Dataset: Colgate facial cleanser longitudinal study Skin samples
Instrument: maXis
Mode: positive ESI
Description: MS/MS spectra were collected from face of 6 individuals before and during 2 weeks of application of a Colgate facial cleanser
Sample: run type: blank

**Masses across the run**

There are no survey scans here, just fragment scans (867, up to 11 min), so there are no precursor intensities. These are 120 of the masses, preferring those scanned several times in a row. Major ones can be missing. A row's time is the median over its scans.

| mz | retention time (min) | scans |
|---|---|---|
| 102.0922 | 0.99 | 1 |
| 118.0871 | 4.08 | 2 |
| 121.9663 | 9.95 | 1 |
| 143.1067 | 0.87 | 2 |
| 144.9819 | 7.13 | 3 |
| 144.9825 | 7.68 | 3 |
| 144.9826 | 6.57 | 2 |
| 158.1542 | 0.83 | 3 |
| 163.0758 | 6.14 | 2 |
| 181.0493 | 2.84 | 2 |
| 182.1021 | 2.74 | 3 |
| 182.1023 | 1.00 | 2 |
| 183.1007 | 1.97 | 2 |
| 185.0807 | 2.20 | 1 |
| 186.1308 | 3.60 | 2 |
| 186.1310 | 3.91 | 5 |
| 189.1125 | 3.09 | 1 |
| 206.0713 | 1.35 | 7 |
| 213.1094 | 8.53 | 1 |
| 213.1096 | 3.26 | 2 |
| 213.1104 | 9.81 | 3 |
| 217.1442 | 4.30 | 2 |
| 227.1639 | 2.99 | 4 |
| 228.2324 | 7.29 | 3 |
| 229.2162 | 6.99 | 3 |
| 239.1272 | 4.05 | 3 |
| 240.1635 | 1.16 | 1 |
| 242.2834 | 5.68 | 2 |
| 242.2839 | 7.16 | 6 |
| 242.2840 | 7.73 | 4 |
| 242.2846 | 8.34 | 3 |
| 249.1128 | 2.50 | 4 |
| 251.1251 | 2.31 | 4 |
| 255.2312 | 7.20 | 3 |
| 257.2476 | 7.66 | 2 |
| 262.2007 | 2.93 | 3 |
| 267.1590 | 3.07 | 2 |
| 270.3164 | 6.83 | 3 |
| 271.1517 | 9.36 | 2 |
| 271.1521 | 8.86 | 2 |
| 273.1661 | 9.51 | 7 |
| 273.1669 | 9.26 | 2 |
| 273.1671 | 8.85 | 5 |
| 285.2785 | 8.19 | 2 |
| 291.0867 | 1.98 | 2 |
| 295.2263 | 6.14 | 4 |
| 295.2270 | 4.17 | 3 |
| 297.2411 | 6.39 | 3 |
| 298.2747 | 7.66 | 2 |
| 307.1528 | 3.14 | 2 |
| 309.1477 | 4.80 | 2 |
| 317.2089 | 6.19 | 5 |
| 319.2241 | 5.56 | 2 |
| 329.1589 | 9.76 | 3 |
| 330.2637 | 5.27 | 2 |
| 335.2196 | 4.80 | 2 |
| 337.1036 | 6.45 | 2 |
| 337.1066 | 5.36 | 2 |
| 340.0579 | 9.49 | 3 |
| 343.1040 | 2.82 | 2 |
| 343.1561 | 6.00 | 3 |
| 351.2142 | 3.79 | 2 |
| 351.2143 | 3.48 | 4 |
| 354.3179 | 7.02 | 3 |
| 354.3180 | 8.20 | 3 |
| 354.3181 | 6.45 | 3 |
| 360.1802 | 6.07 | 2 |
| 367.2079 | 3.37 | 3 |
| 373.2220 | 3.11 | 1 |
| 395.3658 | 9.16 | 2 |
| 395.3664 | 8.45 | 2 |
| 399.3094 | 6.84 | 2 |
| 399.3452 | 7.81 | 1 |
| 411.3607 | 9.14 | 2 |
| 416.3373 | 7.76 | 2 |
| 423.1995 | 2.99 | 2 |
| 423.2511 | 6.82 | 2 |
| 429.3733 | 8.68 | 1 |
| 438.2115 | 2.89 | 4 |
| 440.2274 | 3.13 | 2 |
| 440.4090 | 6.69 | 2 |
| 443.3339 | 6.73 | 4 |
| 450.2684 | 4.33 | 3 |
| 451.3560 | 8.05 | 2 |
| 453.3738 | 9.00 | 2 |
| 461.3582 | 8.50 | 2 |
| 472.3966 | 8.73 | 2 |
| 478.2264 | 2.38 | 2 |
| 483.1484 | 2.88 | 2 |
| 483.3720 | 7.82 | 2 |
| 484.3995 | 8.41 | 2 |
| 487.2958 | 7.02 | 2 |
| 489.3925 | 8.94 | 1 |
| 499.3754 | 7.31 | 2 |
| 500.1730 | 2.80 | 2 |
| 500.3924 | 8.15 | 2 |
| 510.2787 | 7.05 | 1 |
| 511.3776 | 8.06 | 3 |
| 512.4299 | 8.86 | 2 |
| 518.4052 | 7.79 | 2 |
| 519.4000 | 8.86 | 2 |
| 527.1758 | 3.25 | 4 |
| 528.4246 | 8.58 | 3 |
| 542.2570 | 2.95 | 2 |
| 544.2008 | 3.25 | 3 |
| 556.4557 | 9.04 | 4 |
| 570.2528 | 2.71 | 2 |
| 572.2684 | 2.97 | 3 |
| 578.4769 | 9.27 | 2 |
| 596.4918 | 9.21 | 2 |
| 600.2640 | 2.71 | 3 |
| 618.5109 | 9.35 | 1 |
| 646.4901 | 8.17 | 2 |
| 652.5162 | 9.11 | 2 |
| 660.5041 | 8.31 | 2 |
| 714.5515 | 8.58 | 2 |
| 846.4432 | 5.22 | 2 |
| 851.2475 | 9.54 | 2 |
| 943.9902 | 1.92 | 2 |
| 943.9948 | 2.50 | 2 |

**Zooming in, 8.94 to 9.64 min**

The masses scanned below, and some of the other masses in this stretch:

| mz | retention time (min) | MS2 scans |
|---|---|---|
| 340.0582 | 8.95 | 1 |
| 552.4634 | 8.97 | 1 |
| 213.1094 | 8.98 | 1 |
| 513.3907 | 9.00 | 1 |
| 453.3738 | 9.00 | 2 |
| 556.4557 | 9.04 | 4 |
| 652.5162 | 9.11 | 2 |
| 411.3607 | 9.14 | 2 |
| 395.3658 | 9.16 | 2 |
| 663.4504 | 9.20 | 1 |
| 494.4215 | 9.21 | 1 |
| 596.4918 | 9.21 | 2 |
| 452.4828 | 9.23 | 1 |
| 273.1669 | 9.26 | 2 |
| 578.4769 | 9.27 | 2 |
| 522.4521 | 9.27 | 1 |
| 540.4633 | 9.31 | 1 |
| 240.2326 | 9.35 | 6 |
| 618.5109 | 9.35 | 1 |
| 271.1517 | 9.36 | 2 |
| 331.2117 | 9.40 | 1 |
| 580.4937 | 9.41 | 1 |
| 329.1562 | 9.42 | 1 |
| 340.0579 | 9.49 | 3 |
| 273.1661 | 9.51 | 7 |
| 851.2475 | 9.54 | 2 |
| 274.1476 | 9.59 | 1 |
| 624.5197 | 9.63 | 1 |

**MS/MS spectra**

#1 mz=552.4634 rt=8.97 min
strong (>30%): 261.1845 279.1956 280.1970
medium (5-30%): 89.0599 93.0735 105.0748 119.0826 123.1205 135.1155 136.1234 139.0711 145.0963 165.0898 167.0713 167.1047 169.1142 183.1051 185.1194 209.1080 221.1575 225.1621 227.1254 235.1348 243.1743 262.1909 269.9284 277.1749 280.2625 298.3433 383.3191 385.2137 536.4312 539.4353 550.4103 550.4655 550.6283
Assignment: By mass alone: 145.0963 C6H13N2O2+, 89.0599 C4H9O2+. Formula: undetermined. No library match.

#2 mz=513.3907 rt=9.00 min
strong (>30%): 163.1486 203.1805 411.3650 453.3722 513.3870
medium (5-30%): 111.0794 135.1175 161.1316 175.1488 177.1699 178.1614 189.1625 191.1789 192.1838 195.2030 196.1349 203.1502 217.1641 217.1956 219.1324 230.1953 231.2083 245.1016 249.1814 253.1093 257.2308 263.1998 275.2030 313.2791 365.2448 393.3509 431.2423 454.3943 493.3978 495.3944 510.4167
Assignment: Losses from the precursor: C2H4O2 to 453.3722. By mass alone: 163.1486 C12H19+, 135.1175 C10H15+. Formula: undetermined. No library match.

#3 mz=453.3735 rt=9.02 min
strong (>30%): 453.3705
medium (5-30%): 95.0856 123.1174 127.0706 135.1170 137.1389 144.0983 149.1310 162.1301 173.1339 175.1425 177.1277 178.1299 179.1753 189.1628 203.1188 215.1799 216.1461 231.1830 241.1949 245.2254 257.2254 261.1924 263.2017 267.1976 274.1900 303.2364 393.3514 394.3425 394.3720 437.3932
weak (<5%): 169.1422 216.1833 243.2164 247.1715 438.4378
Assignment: Ion formula probably C31H49O2+.

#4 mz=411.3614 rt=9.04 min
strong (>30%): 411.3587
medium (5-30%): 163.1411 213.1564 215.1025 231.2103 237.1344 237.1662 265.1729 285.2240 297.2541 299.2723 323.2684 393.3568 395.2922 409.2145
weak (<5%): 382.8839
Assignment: Ion formula probably C29H47O+.

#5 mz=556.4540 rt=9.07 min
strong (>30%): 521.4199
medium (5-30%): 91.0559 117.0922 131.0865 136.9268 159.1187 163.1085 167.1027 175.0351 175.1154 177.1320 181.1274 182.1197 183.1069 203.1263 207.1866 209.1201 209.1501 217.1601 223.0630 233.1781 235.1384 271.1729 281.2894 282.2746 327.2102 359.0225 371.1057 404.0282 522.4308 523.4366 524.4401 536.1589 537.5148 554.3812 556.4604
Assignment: Losses from the precursor: H2O + NH3 to 521.4199. By mass alone: 131.0865 C10H11+. Formula: undetermined. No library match.

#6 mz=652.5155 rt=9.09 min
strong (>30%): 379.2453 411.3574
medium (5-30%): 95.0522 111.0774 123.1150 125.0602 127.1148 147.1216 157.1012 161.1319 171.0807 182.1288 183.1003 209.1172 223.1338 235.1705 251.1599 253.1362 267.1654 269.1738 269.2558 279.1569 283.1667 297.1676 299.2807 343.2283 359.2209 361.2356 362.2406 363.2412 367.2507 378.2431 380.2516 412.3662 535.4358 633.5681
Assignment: By mass alone: 161.1319 C12H17+, 157.1012 C12H13+. Formula: undetermined. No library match.

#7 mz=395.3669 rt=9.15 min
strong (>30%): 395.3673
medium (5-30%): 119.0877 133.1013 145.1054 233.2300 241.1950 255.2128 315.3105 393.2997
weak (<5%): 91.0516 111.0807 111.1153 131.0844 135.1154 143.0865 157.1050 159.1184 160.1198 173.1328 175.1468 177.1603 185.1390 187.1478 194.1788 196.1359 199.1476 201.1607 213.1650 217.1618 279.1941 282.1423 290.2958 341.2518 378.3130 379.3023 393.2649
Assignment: Ion formula probably C29H47+. A better scan would help confirm this.

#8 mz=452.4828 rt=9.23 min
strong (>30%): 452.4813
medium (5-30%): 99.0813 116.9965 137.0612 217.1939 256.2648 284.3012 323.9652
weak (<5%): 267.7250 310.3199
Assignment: The ion is C30H62NO+. A better scan would help confirm this.

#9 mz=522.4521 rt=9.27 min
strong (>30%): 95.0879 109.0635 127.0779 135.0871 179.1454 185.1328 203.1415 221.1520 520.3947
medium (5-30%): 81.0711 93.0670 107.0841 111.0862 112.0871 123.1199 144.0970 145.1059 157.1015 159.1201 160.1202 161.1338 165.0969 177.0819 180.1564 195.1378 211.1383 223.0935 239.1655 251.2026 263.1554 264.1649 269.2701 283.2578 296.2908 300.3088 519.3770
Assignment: By mass alone: 157.1015 C12H13+. Formula: undetermined. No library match.

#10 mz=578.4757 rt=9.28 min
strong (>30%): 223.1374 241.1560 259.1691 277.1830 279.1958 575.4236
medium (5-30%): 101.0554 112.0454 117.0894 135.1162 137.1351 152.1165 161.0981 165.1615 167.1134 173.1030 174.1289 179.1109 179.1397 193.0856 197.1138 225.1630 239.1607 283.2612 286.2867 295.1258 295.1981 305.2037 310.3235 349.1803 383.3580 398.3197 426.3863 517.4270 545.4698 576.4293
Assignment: Ion formula probably C35H64NO5+.

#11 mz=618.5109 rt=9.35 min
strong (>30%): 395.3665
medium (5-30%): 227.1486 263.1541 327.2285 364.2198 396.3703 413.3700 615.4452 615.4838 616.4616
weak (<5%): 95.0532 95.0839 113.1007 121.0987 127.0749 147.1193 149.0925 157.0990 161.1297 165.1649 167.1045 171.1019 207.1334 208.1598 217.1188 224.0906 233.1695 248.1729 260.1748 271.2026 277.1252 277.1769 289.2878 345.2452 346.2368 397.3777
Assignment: Ion formula probably C38H68NO5+.
Assigned peaks: m/z 224.0906 C11H14NO4+; m/z 395.3665 C29H47+

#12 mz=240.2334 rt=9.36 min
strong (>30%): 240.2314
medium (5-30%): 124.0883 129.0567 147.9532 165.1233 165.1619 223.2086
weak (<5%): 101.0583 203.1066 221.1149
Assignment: Ion formula probably C15H30NO+. A better scan would help confirm this.

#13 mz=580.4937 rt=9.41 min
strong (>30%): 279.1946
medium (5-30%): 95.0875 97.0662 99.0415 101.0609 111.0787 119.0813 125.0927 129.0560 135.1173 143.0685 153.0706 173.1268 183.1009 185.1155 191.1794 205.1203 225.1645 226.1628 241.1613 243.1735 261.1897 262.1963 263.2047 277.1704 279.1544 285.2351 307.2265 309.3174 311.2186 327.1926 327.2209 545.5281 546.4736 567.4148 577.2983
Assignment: Ion formula probably C35H66NO5+.
Assigned peaks: m/z 101.0609 C5H9O2+; m/z 135.1173 C10H15+; m/z 153.0706 C12H9+; m/z 183.1009 C10H15O3+; m/z 185.1155 C10H17O3+; m/z 191.1794 C14H23+; m/z 205.1203 C13H17O2+; m/z 225.1645 C17H21+; m/z 243.1735 C17H23O+; m/z 279.1946 C17H27O3+; m/z 307.2265 C19H31O3+; m/z 311.2186 C18H31O4+

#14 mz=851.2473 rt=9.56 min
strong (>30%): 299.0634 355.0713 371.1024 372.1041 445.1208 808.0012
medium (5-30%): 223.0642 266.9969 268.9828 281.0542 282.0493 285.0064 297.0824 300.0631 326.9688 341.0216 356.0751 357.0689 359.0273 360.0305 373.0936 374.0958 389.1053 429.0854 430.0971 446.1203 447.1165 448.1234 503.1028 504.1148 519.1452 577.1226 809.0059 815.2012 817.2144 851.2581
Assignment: Likely siloxane background ion.

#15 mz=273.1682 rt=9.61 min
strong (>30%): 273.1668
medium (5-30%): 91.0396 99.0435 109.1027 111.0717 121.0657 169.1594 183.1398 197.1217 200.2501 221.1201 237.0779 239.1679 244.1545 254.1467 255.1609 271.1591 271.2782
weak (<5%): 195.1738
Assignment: By mass alone: 169.1594 C11H21O+. Formula: undetermined. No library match.

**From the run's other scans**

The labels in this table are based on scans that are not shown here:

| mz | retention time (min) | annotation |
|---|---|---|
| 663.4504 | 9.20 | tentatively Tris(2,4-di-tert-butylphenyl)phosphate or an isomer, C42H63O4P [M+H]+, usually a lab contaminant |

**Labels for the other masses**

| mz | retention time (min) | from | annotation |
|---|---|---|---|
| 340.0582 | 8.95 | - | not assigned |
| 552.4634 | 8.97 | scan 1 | not assigned |
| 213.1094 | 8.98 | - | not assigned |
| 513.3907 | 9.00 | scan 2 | not assigned |
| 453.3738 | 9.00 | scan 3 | tentatively C31H49O2+ |
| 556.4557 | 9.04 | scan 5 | not assigned |
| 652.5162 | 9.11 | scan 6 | not assigned |
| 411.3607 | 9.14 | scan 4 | tentatively C29H47O+ |
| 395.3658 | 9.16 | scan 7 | tentatively C29H47+ |
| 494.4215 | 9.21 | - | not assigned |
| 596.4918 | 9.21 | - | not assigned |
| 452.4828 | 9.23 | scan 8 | probably C30H62NO+ |
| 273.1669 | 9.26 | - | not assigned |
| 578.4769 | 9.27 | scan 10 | tentatively C35H64NO5+ |
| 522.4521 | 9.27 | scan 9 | not assigned |
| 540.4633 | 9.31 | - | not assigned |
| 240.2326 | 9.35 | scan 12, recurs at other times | tentatively C15H30NO+ (perhaps background, or a peak's tail) |
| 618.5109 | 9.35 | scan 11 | tentatively C38H68NO5+ |
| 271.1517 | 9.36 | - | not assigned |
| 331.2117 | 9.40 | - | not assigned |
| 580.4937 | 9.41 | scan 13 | tentatively C35H66NO5+ |
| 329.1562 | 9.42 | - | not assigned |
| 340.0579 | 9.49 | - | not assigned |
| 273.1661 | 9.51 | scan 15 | not assigned |
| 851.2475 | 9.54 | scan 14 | probably a siloxane background ion |
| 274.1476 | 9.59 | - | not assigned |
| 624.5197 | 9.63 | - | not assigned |